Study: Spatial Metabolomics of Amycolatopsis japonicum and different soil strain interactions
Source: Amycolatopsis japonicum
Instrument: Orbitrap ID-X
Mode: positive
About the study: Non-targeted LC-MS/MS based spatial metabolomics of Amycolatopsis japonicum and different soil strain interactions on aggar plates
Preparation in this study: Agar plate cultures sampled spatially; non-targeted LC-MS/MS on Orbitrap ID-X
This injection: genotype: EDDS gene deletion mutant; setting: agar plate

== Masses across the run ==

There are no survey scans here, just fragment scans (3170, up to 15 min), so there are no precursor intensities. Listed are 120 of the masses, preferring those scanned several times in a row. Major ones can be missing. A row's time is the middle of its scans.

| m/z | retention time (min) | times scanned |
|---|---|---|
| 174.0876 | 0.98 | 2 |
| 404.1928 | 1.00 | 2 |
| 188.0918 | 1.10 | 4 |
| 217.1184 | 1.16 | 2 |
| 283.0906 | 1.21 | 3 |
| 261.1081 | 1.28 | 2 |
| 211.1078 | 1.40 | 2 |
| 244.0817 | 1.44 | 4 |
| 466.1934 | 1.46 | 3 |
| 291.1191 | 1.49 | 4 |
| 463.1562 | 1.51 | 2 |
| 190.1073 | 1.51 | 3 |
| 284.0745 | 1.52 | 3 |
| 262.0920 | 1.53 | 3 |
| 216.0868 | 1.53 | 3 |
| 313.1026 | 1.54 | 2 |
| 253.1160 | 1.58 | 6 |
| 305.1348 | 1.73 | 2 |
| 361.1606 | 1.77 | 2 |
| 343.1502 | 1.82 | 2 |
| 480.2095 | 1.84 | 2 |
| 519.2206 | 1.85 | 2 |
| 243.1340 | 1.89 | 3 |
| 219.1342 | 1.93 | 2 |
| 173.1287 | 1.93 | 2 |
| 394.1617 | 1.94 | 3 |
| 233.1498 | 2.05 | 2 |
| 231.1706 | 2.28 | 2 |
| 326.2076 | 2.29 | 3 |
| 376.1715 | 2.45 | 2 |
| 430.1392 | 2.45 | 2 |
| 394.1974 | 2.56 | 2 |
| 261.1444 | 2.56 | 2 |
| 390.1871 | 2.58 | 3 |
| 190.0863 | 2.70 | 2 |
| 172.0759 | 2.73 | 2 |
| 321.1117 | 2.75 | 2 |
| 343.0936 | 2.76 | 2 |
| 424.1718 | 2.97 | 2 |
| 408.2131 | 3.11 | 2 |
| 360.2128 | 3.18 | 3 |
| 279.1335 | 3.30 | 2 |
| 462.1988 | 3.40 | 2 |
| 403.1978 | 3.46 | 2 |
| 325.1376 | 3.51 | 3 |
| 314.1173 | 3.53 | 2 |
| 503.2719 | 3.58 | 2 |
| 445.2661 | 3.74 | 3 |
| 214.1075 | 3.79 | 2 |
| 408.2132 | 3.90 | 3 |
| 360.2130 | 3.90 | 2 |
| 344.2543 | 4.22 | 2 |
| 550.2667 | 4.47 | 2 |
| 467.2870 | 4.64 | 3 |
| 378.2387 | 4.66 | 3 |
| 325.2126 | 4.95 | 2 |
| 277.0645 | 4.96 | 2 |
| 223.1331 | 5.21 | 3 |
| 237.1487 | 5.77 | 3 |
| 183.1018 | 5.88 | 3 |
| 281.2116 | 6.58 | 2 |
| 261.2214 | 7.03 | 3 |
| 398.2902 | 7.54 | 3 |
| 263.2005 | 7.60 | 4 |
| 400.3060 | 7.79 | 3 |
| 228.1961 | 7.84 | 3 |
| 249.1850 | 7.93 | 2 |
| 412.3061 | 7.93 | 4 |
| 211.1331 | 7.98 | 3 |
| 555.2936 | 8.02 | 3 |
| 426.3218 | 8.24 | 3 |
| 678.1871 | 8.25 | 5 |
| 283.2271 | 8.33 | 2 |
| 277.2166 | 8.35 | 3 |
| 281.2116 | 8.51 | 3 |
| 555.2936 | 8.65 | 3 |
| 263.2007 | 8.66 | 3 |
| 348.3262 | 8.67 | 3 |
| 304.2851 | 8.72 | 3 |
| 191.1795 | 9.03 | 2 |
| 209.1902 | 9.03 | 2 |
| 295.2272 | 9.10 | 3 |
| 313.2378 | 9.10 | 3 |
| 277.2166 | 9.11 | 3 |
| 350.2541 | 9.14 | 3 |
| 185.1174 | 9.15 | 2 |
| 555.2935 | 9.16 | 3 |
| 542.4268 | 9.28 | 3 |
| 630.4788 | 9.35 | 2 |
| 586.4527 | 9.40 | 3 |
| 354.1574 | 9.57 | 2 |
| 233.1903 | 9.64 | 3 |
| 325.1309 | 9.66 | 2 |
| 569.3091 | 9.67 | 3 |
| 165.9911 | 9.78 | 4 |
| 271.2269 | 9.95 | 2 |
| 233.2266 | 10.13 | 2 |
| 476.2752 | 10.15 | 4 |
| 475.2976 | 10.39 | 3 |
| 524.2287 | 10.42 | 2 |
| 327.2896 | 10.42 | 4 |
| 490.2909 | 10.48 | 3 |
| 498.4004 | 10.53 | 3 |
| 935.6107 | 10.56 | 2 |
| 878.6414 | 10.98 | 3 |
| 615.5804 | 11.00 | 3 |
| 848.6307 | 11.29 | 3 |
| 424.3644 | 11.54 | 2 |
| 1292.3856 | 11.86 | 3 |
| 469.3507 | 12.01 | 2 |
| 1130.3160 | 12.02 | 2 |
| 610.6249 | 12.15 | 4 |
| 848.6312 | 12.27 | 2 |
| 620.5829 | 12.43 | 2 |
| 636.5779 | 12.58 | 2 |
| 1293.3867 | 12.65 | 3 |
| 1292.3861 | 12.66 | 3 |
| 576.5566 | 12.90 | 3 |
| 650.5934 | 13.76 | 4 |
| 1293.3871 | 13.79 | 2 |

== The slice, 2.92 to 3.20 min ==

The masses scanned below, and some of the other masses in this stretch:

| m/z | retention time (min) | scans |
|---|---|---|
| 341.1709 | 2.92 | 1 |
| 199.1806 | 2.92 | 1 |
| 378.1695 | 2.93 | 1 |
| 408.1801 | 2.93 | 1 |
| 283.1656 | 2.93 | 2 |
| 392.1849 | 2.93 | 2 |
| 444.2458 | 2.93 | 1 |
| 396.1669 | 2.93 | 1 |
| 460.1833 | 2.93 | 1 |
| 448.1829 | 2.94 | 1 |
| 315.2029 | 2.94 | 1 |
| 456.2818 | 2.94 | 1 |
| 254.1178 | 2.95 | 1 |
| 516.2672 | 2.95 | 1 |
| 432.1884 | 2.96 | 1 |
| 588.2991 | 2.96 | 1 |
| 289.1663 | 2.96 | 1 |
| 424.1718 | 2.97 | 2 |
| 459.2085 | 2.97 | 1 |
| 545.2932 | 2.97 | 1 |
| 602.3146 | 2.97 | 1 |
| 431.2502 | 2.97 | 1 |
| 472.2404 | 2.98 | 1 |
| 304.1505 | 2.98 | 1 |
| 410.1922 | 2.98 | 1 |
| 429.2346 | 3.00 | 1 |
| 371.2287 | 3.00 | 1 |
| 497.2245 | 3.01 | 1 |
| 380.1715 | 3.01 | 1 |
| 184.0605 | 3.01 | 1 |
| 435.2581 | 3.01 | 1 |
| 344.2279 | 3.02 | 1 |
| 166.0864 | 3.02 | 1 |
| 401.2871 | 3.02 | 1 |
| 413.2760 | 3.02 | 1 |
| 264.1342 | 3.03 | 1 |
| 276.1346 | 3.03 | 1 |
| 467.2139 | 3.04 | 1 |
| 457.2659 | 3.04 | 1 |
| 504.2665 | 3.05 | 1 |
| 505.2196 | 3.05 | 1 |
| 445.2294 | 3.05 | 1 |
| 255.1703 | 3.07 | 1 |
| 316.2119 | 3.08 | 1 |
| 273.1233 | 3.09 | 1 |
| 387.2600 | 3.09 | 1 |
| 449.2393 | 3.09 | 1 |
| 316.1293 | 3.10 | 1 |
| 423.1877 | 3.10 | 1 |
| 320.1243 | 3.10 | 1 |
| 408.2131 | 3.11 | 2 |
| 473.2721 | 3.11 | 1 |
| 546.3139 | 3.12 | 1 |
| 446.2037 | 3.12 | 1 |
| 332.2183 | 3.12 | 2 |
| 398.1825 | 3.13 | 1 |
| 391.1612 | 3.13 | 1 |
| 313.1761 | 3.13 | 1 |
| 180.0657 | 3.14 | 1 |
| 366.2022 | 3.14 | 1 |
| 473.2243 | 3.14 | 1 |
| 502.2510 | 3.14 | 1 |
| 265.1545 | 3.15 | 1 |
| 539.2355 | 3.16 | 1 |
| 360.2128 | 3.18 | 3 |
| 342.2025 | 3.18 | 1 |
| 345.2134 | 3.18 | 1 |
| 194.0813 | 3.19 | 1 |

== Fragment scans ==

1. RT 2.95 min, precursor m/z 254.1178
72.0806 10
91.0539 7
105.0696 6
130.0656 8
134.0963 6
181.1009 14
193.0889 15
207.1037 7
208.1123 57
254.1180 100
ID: Composition C16H16NO2+; not identified further.
Peak formulas, by exact mass: 72.0806 = C4H10N+; 91.0539 = C7H7+; 105.0696 = C8H9+; 130.0656 = C9H8N+; 134.0963 = C9H12N+; 181.1009 = C14H13+ (C2H3NO2 lost); 193.0889 = C14H11N+•; 207.1037 = C15H13N+•; 208.1123 = C15H14N+ (CH2O2 lost); 254.1180 = precursor

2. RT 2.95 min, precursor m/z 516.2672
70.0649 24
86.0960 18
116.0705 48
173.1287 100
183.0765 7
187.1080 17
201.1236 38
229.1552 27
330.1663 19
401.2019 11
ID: C22H38N5O9+; most likely C22H37N5O9 as [M+H]+. No structure assigned.
Peak formulas, by exact mass: 70.0649 = C4H8N+; 86.0960 = C5H12N+; 116.0705 = C5H10NO2+; 173.1287 = C8H17N2O2+; 183.0765 = C8H11N2O3+; 187.1080 = C8H15N2O3+; 201.1236 = C9H17N2O3+; 229.1552 = C11H21N2O3+; 330.1663 = C14H24N3O6+; 401.2019 = C17H29N4O7+

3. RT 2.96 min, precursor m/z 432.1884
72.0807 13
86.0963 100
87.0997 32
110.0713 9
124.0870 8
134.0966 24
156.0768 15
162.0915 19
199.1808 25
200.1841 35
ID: C20H26N5O6+; most likely C20H25N5O6 as [M+H]+. No structure assigned. This scan alone may not settle the call.
Peak formulas, by exact mass: 72.0807 = C4H10N+; 86.0963 = C5H12N+; 110.0713 = C5H8N3+; 124.0870 = C6H10N3+; 134.0966 = C9H12N+; 156.0768 = C6H10N3O2+; 162.0915 = C10H12NO+

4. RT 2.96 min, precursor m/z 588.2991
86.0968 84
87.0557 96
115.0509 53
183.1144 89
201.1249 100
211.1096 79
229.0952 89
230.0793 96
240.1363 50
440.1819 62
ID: C24H42N7O10+; most likely C24H41N7O10 as [M+H]+. No structure assigned.
Peak formulas, by exact mass: 86.0968 = C5H12N+; 87.0557 = C3H7N2O+; 115.0509 = C4H7N2O2+; 201.1249 = C12H15N3+•; 211.1096 = C13H13N3+•

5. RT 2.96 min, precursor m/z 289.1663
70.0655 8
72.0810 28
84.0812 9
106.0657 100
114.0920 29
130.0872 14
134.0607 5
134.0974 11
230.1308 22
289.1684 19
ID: By mass alone: 84.0812 C5H10N+, 72.0810 C4H10N+, 70.0655 C4H8N+.

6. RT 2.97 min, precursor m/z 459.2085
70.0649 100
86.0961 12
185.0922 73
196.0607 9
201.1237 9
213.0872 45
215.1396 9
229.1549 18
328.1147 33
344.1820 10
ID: C19H31N4O9+; most likely C19H30N4O9 as [M+H]+. No structure assigned.
Peak formulas, by exact mass: 70.0649 = C4H8N+; 86.0961 = C5H12N+; 185.0922 = C8H13N2O3+; 196.0607 = C9H10NO4+; 201.1237 = C9H17N2O3+; 213.0872 = C9H13N2O4+; 215.1396 = C10H19N2O3+; 229.1549 = C11H21N2O3+; 344.1820 = C15H26N3O6+

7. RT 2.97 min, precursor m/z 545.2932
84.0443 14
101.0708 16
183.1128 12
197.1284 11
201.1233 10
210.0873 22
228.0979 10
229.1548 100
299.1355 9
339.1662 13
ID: Composition C23H41N6O9+; not identified further. Another ion of the same compound would help confirm this.
Peak formulas, by exact mass: 84.0443 = C4H6NO+; 101.0708 = C4H9N2O+; 183.1128 = C9H15N2O2+; 197.1284 = C10H17N2O2+; 201.1233 = C9H17N2O3+; 210.0873 = C9H12N3O3+; 228.0979 = C9H14N3O4+; 229.1548 = C11H21N2O3+; 299.1355 = C12H19N4O5+; 339.1662 = C15H23N4O5+

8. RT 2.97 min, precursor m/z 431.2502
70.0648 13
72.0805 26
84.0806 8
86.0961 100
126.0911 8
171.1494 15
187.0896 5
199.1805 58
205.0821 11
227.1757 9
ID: C19H35N4O7+; most likely C19H34N4O7 as [M+H]+. No structure assigned.
Peak formulas, by exact mass: 70.0648 = C4H8N+; 72.0805 = C4H10N+; 84.0806 = C5H10N+; 86.0961 = C5H12N+; 126.0911 = C7H12NO+; 171.1494 = C9H19N2O+; 199.1805 = C11H23N2O+; 205.0821 = C7H13N2O5+; 227.1757 = C12H23N2O2+

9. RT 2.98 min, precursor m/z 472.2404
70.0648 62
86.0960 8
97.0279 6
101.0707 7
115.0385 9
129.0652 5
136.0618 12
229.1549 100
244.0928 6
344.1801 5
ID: C20H34N5O8+; most likely C20H33N5O8 as [M+H]+. No structure assigned.
Peak formulas, by exact mass: 70.0648 = C4H8N+; 86.0960 = C5H12N+; 97.0279 = C5H5O2+; 101.0707 = C4H9N2O+; 115.0385 = C5H7O3+; 129.0652 = C5H9N2O2+; 136.0618 = C5H6N5+; 229.1549 = C11H21N2O3+; 244.0928 = C9H14N3O5+; 344.1801 = C15H26N3O6+

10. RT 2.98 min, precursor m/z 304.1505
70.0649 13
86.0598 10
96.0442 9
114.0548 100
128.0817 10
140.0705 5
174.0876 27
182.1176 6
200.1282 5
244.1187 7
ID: C12H22N3O6+; most likely C12H21N3O6 as [M+H]+. No structure assigned.
Peak formulas, by exact mass: 70.0649 = C4H8N+; 86.0598 = C4H8NO+; 96.0442 = C5H6NO+; 114.0548 = C5H8NO2+; 128.0817 = C5H10N3O+; 140.0705 = C7H10NO2+; 174.0876 = C6H12N3O3+; 182.1176 = C10H16NO2+; 200.1282 = C10H18NO3+; 244.1187 = C11H18NO5+ (CH4N2O lost)

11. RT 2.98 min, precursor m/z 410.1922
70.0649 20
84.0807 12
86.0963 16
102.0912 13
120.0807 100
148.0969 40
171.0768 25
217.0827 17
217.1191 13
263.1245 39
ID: C19H28N3O7+; most likely C19H27N3O7 as [M+H]+. No structure assigned.
Peak formulas, by exact mass: 70.0649 = C4H8N+; 84.0807 = C5H10N+; 86.0963 = C5H12N+; 102.0912 = C5H12NO+; 120.0807 = C8H10N+; 148.0969 = C6H14NO3+; 171.0768 = C7H11N2O3+; 217.0827 = C8H13N2O5+; 263.1245 = C10H19N2O6+

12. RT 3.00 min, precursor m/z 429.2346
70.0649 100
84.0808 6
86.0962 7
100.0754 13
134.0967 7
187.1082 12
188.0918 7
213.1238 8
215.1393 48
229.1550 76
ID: C19H33N4O7+; most likely C19H32N4O7 as [M+H]+. No structure assigned. Class: Polypeptides.
Peak formulas, by exact mass: 70.0649 = C4H8N+; 84.0808 = C5H10N+; 86.0962 = C5H12N+; 100.0754 = C5H10NO+; 134.0967 = C9H12N+; 187.1082 = C8H15N2O3+; 188.0918 = C8H14NO4+; 213.1238 = C10H17N2O3+; 215.1393 = C10H19N2O3+; 229.1550 = C11H21N2O3+

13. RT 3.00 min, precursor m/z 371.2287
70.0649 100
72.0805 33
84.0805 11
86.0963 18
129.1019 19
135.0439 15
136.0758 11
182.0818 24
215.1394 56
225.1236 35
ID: C17H31N4O5+; most likely C17H30N4O5 as [M+H]+. No structure assigned.
Chance of each structure for C17H30N4O5 [M+H]+: 0.21 CC(C)C(NC(=O)C1CCCN1C(=O)C(NC(=O)CN)C(C)C)C(=O)O (in silico); 0.79 something else
Peak formulas, by exact mass: 70.0649 = C4H8N+; 72.0805 = C4H10N+; 84.0805 = C5H10N+; 86.0963 = C5H12N+; 129.1019 = C6H13N2O+; 135.0439 = C8H7O2+; 136.0758 = C8H10NO+; 182.0818 = C9H12NO3+; 215.1394 = C10H19N2O3+; 225.1236 = C11H17N2O3+

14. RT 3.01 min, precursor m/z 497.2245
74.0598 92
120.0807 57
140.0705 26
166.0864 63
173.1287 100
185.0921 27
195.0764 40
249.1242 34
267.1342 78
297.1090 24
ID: C22H33N4O9+; most likely C22H32N4O9 as [M+H]+. No structure assigned. Class: Carboxylic acids and derivatives.
Chance of each structure for C22H32N4O9 [M+H]+: 0.11 CC(O)C(NC(=O)C(N)CCC(=O)O)C(=O)NC(C(=O)NC(Cc1ccccc1)C(=O)O)C(C)O (in silico); 0.03 CC(O)C(N)C(=O)NC(CCC(=O)O)C(=O)NC(C(=O)NC(Cc1ccccc1)C(=O)O)C(C)O (in silico); 0.86 something else
Peak formulas, by exact mass: 74.0598 = C3H8NO+; 120.0807 = C8H10N+; 140.0705 = C7H10NO2+; 166.0864 = C9H12NO2+; 173.1287 = C8H17N2O2+; 185.0921 = C8H13N2O3+; 195.0764 = C9H11N2O3+; 267.1342 = C13H19N2O4+; 297.1090 = C13H17N2O6+

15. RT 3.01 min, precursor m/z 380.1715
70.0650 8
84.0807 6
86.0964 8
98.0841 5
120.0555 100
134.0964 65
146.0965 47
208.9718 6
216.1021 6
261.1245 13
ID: Best ion formula, uncertain: C20H22N5O3+. Another ion of the same compound would help confirm this.
Peak formulas, by exact mass: 70.0650 = C4H8N+; 84.0807 = C5H10N+; 86.0964 = C5H12N+; 120.0555 = C6H6N3+; 134.0964 = C9H12N+; 146.0965 = C10H12N+; 216.1021 = C13H14NO2+

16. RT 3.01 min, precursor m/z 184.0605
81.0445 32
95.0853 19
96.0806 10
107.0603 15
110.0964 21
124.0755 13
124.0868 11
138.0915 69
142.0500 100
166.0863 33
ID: C8H10NO4+; most likely C8H9NO4 as [M+H]+. No structure assigned. Much of the strong signal is not assigned to this ion.

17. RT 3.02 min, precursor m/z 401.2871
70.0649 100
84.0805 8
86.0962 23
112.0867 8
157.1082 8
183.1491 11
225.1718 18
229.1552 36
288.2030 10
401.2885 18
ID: [M+H]+ of C18H36N6O4; a weak lead is Arg-Ile-Ile, CCC(C)C(NC(=O)C(NC(=O)C(N)CCCN=C(N)N)C(C)CC)C(=O)O or something close to it.
Chance of each structure for C18H36N6O4 [M+H]+: 0.12 Arg-Ile-Ile, CCC(C)C(NC(=O)C(NC(=O)C(N)CCCN=C(N)N)C(C)CC)C(=O)O; 0.05 Arg-Leu-Ile, CCC(C)C(NC(=O)C(CC(C)C)NC(=O)C(N)CCCN=C(N)N)C(=O)O; 0.04 Arg-Leu-Leu, CC(C)CC(NC(=O)C(CC(C)C)NC(=O)C(N)CCCN=C(N)N)C(=O)O; 0.04 Arg-Ile-Leu, CCC(C)C(NC(=O)C(N)CCCN=C(N)N)C(=O)NC(CC(C)C)C(=O)O; 0.75 something else
Peak formulas, by exact mass: 70.0649 = C4H8N+; 84.0805 = C5H10N+; 86.0962 = C5H12N+; 112.0867 = C5H10N3+; 157.1082 = C6H13N4O+; 183.1491 = C10H19N2O+; 229.1552 = C11H21N2O3+; 288.2030 = C12H26N5O3+; 401.2885 = precursor

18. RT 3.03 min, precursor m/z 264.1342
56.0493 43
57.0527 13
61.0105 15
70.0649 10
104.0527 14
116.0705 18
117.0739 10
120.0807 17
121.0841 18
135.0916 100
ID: Mass differences fit C5H7NO3 to 135.0916. Candidate ion formulas, none certain: C13H18N3O3+, score 0.82. Under C13H18N3O3+: peaks explained: 135.0916 C8H11N2+, 120.0807 C8H10N+, 116.0705 C5H10NO2+, 70.0649 C4H8N+, 56.0493 C3H6N+.

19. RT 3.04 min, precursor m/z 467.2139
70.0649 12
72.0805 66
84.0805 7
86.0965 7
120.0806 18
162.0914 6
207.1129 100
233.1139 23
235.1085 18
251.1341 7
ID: C21H31N4O8+; most likely C21H30N4O8 as [M+H]+. No structure assigned.
Chance of each structure for C21H30N4O8 [M+H]+: 0.10 CC(C)C(NC(=O)C(Cc1ccccc1)NC(=O)C(N)CO)C(=O)NC(CC(=O)O)C(=O)O (in silico); 0.90 something else
Peak formulas, by exact mass: 70.0649 = C4H8N+; 72.0805 = C4H10N+; 84.0805 = C5H10N+; 86.0965 = C5H12N+; 120.0806 = C8H10N+; 162.0914 = C10H12NO+; 207.1129 = C11H15N2O2+; 233.1139 = C9H17N2O5+; 235.1085 = C12H15N2O3+; 251.1341 = C8H19N4O5+

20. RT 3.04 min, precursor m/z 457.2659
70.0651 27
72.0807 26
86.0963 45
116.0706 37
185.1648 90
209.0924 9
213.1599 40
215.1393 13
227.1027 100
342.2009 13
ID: C21H37N4O7+; most likely C21H36N4O7 as [M+H]+. No structure assigned.
Chance of each structure for C21H36N4O7 [M+H]+: 0.08 CC(C)CC(NC(=O)C(N)C(C)C)C(=O)NC(CCC(=O)O)C(=O)N1CCCC1C(=O)O (in silico); 0.05 CCC(C)C(NC(=O)C(N)C(C)C)C(=O)NC(CCC(=O)O)C(=O)N1CCCC1C(=O)O (in silico); 0.87 something else
Peak formulas, by exact mass: 70.0651 = C4H8N+; 72.0807 = C4H10N+; 86.0963 = C5H12N+; 116.0706 = C5H10NO2+; 185.1648 = C10H21N2O+; 209.0924 = C10H13N2O3+; 213.1599 = C11H21N2O2+; 215.1393 = C10H19N2O3+; 227.1027 = C10H15N2O4+; 342.2009 = C16H28N3O5+

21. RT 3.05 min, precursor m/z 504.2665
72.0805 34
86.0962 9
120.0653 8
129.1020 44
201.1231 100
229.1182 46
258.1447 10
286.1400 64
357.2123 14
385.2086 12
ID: C21H38N5O9+; most likely C21H37N5O9 as [M+H]+. No structure assigned.
Peak formulas, by exact mass: 72.0805 = C4H10N+; 86.0962 = C5H12N+; 120.0653 = C4H10NO3+; 129.1020 = C6H13N2O+; 201.1231 = C9H17N2O3+; 229.1182 = C10H17N2O4+; 258.1447 = C11H20N3O4+; 286.1400 = C12H20N3O5+; 385.2086 = C17H29N4O6+

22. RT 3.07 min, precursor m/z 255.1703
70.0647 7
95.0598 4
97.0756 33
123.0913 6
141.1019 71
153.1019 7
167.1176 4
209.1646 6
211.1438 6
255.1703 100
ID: Best ion formula, uncertain: C13H23N2O3+.
Peak formulas, by exact mass: 70.0647 = C4H8N+; 95.0598 = C5H7N2+; 97.0756 = C5H9N2+; 123.0913 = C7H11N2+; 141.1019 = C7H13N2O+; 153.1019 = C8H13N2O+; 167.1176 = C9H15N2O+ (C4H8O2 lost); 209.1646 = C12H21N2O+ (CH2O2 lost); 211.1438 = C11H19N2O2+ (C2H4O lost); 255.1703 = precursor

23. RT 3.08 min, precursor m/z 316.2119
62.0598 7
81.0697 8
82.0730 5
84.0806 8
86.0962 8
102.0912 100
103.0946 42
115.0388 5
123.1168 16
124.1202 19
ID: C16H30NO5+; most likely C16H29NO5 as [M+H]+. No structure assigned.
Chance of each structure for C16H29NO5 [M+H]+: 0.11 COC(=O)CCC(=O)OCCN1C(C)(C)CC(O)CC1(C)C; 0.03 CC1(C)CC(OC(=O)CCCC(=O)O)CC(C)(C)N1CCO (in silico); 0.03 COC(=O)CCC(=O)OC1CC(C)(C)N(CCO)C(C)(C)C1 (in silico); 0.83 something else
Peak formulas, by exact mass: 62.0598 = C2H8NO+; 81.0697 = C6H9+; 84.0806 = C5H10N+; 86.0962 = C5H12N+; 102.0912 = C5H12NO+; 115.0388 = C5H7O3+; 123.1168 = C9H15+

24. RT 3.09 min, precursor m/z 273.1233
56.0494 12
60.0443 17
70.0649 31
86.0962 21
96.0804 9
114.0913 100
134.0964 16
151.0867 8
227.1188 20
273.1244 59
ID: C15H17N2O3+; most likely C15H16N2O3 as [M+H]+. No structure assigned.
Peak formulas, by exact mass: 56.0494 = C3H6N+; 60.0443 = C2H6NO+; 70.0649 = C4H8N+; 86.0962 = C5H12N+; 96.0804 = C6H10N+; 114.0913 = C6H12NO+; 134.0964 = C9H12N+; 151.0867 = C8H11N2O+; 273.1244 = precursor

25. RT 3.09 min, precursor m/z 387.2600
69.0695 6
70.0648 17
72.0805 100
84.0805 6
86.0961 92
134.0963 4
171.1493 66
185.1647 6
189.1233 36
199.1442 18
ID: C18H35N4O5+; most likely C18H34N4O5 as [M+H]+. No structure assigned. Class: Polypeptides.
Peak formulas, by exact mass: 69.0695 = C5H9+; 70.0648 = C4H8N+; 72.0805 = C4H10N+; 84.0805 = C5H10N+; 86.0961 = C5H12N+; 134.0963 = C9H12N+; 171.1493 = C9H19N2O+; 185.1647 = C10H21N2O+; 189.1233 = C8H17N2O3+; 199.1442 = C10H19N2O2+

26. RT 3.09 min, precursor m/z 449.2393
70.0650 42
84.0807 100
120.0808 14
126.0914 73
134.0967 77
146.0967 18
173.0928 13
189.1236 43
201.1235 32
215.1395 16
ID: Composition C22H33N4O6+; not identified further. Another ion of the same compound would help confirm this.
Peak formulas, by exact mass: 70.0650 = C4H8N+; 84.0807 = C5H10N+; 120.0808 = C8H10N+; 126.0914 = C7H12NO+; 134.0967 = C9H12N+; 146.0967 = C10H12N+; 173.0928 = C7H13N2O3+; 189.1236 = C8H17N2O3+; 201.1235 = C9H17N2O3+; 215.1395 = C10H19N2O3+

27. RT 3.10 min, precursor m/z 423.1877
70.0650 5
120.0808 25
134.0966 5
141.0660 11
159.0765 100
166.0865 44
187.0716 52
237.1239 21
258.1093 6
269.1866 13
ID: C19H27N4O7+; most likely C19H26N4O7 as [M+H]+. No structure assigned.
Chance of each structure for C19H26N4O7 [M+H]+: 0.12 CC(NC(=O)C(N)CC(=O)O)C(=O)NC(C)C(=O)NC(Cc1ccccc1)C(=O)O (in silico); 0.88 something else
Peak formulas, by exact mass: 70.0650 = C4H8N+; 120.0808 = C8H10N+; 134.0966 = C9H12N+; 141.0660 = C6H9N2O2+; 159.0765 = C6H11N2O3+; 166.0865 = C9H12NO2+; 187.0716 = C7H11N2O4+; 237.1239 = C12H17N2O3+

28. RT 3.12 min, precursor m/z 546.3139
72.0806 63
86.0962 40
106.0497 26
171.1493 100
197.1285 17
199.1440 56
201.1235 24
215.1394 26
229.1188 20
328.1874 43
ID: C24H44N5O9+; most likely C24H43N5O9 as [M+H]+. No structure assigned.
Peak formulas, by exact mass: 72.0806 = C4H10N+; 86.0962 = C5H12N+; 106.0497 = C3H8NO3+; 171.1493 = C9H19N2O+; 197.1285 = C10H17N2O2+; 199.1440 = C10H19N2O2+; 201.1235 = C9H17N2O3+; 215.1394 = C10H19N2O3+; 229.1188 = C10H17N2O4+

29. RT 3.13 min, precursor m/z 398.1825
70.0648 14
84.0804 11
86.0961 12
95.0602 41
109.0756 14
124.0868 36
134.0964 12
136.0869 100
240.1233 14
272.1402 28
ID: Composition C20H24N5O4+; not identified further.
Peak formulas, by exact mass: 70.0648 = C4H8N+; 84.0804 = C5H10N+; 86.0961 = C5H12N+; 95.0602 = C5H7N2+; 109.0756 = C6H9N2+; 124.0868 = C6H10N3+; 134.0964 = C9H12N+; 136.0869 = C7H10N3+; 272.1402 = C17H20O3+•

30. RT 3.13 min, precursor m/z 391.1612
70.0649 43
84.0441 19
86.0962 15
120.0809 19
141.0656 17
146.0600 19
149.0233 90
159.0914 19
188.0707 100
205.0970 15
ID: C18H23N4O6+; most likely C18H22N4O6 as [M+H]+. No structure assigned.
Chance of each structure for C18H22N4O6 [M+H]+: 0.48 NCC(=O)NC(CCC(=O)O)C(=O)NC(Cc1c[nH]c2ccccc12)C(=O)O; 0.03 NC(CCC(=O)O)C(=O)NCC(=O)NC(Cc1c[nH]c2ccccc12)C(=O)O; 0.49 something else
Peak formulas, by exact mass: 70.0649 = C4H8N+; 84.0441 = C4H6NO+; 86.0962 = C5H12N+; 120.0809 = C8H10N+; 141.0656 = C6H9N2O2+; 146.0600 = C9H8NO+; 149.0233 = C8H5O3+; 159.0914 = C10H11N2+; 188.0707 = C11H10NO2+; 205.0970 = C11H13N2O2+

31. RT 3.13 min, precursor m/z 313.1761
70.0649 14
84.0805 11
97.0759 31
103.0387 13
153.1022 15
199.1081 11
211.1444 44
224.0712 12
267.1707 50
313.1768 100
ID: C15H25N2O5+; most likely C15H24N2O5 as [M+H]+. No structure assigned.
Peak formulas, by exact mass: 70.0649 = C4H8N+; 84.0805 = C5H10N+; 97.0759 = C5H9N2+; 103.0387 = C4H7O3+; 153.1022 = C8H13N2O+; 199.1081 = C9H15N2O3+; 211.1444 = C11H19N2O2+; 267.1707 = C14H23N2O3+ (CH2O2 lost); 313.1768 = precursor

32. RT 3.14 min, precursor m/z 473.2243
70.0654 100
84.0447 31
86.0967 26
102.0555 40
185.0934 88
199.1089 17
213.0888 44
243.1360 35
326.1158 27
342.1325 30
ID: C20H33N4O9+; most likely C20H32N4O9 as [M+H]+. No structure assigned.
Peak formulas, by exact mass: 70.0654 = C4H8N+; 84.0447 = C4H6NO+; 86.0967 = C5H12N+; 102.0555 = C4H8NO2+; 213.0888 = C12H11N3O+•; 243.1360 = C14H17N3O+•; 342.1325 = C19H20NO5+

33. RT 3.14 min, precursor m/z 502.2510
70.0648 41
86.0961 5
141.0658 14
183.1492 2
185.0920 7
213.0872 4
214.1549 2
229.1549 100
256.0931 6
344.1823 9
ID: C21H36N5O9+; most likely C21H35N5O9 as [M+H]+. No structure assigned.
Peak formulas, by exact mass: 70.0648 = C4H8N+; 86.0961 = C5H12N+; 141.0658 = C6H9N2O2+; 185.0920 = C8H13N2O3+; 229.1549 = C11H21N2O3+; 256.0931 = C10H14N3O5+; 344.1823 = C15H26N3O6+

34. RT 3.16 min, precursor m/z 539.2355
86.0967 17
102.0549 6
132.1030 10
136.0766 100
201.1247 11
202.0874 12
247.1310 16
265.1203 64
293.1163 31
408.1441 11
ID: C24H35N4O10+; most likely C24H34N4O10 as [M+H]+. No structure assigned.
Chance of each structure for C24H34N4O10 [M+H]+: 0.07 CCC(C)C(NC(=O)C(CC(=O)O)NC(=O)C(CCC(=O)O)NC(=O)C(N)Cc1ccc(O)cc1)C(=O)O (in silico); 0.03 CC(C)CC(NC(=O)C(CC(=O)O)NC(=O)C(CCC(=O)O)NC(=O)C(N)Cc1ccc(O)cc1)C(=O)O (in silico); 0.90 something else
Peak formulas, by exact mass: 86.0967 = C5H12N+; 102.0549 = C4H8NO2+; 247.1310 = C13H17N3O2+•; 265.1203 = C16H15N3O+•; 293.1163 = C19H17O3+; 408.1441 = C23H22NO6+

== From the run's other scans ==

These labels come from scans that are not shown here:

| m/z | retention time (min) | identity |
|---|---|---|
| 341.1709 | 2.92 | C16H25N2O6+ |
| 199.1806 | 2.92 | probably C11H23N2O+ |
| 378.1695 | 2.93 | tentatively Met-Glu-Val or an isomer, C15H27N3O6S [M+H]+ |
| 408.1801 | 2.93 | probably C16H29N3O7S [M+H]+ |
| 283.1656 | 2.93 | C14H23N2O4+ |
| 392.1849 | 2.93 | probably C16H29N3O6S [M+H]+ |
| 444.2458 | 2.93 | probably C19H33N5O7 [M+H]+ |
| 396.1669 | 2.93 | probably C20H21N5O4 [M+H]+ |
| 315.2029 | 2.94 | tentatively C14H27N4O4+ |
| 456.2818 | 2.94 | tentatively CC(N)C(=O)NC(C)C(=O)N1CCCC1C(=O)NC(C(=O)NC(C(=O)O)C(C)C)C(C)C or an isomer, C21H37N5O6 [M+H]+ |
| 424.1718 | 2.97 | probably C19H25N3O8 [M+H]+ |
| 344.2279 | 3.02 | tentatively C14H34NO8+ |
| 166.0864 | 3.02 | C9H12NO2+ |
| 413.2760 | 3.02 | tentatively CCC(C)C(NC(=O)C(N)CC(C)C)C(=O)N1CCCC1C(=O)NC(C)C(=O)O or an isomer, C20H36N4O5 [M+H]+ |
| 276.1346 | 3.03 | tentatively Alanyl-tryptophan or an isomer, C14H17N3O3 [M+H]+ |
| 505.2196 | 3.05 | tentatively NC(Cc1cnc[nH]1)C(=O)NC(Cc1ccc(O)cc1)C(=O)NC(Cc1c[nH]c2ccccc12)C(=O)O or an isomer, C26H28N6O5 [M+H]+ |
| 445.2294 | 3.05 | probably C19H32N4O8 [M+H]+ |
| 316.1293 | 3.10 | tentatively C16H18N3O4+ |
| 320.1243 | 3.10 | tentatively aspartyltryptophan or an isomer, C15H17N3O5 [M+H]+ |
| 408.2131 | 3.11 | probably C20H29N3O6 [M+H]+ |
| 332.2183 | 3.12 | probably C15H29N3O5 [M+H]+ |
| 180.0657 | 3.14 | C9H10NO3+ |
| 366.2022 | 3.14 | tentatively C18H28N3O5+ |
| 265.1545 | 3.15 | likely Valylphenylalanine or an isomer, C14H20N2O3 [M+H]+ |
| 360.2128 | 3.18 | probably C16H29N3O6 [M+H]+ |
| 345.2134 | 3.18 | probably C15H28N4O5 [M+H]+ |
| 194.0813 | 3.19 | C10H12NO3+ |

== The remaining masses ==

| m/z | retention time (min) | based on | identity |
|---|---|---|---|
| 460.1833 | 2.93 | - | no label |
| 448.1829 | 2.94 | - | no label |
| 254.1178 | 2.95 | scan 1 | C16H16NO2+ |
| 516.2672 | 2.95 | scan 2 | probably C22H37N5O9 [M+H]+ |
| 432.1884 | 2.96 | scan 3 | probably C20H25N5O6 [M+H]+ |
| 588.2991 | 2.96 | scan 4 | probably C24H41N7O10 [M+H]+ |
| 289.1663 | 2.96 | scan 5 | no label |
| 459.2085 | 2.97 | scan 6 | probably C19H30N4O9 [M+H]+ |
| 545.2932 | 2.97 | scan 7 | probably C23H41N6O9+ |
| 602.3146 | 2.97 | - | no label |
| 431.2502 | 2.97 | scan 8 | probably C19H34N4O7 [M+H]+ |
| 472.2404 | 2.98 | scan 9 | probably C20H33N5O8 [M+H]+ |
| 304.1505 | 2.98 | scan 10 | probably C12H21N3O6 [M+H]+ |
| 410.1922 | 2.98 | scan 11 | probably C19H27N3O7 [M+H]+ |
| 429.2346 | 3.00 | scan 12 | probably C19H32N4O7 [M+H]+ |
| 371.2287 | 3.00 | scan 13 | probably C17H30N4O5 [M+H]+ |
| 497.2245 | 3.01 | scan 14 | probably C22H32N4O9 [M+H]+ |
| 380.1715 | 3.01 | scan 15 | tentatively C20H22N5O3+ |
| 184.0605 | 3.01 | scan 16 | probably C8H9NO4 [M+H]+ (the spectrum may be mixed) |
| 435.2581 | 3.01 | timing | probably [M+Na]+ of the molecule that gives 413.2760 (C20H36N4O5) |
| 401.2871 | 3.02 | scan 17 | tentatively Arg-Ile-Ile or an isomer, C18H36N6O4 [M+H]+ |
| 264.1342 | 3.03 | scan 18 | no label |
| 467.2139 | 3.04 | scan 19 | probably C21H30N4O8 [M+H]+ |
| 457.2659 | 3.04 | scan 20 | probably C21H36N4O7 [M+H]+ |
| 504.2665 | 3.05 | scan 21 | probably C21H37N5O9 [M+H]+ |
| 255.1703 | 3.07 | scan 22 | tentatively C13H23N2O3+ |
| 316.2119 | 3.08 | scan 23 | probably C16H29NO5 [M+H]+ |
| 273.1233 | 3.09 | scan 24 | probably C15H16N2O3 [M+H]+ |
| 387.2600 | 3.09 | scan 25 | probably C18H34N4O5 [M+H]+ |
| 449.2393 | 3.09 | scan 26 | probably C22H33N4O6+ |
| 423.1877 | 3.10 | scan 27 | probably C19H26N4O7 [M+H]+ |
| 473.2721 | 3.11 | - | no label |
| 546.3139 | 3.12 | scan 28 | probably C24H43N5O9 [M+H]+ |
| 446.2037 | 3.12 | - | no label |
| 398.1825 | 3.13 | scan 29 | C20H24N5O4+ |
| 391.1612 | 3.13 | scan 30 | probably C18H22N4O6 [M+H]+ |
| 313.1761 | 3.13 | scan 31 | probably C15H24N2O5 [M+H]+ |
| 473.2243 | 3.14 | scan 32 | probably C20H32N4O9 [M+H]+ |
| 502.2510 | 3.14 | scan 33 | probably C21H35N5O9 [M+H]+ |
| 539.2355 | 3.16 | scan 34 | probably C24H34N4O10 [M+H]+ |
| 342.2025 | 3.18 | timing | probably [M+H-H2O]+ of the molecule that gives 360.2128 (C16H29N3O6) |

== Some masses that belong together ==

- At 3.02 min, 2 masses probably come from one molecule, tentatively CCC(C)C(NC(=O)C(N)CC(C)C)C(=O)N1CCCC1C(=O)NC(C)C(=O)O or an isomer (C20H36N4O5): 413.2760 [M+H]+ and 435.2581 [M+Na]+.
- At 3.18 min, 2 masses probably come from one molecule, C16H29N3O6: 360.2128 [M+H]+ and 342.2025 [M+H-H2O]+.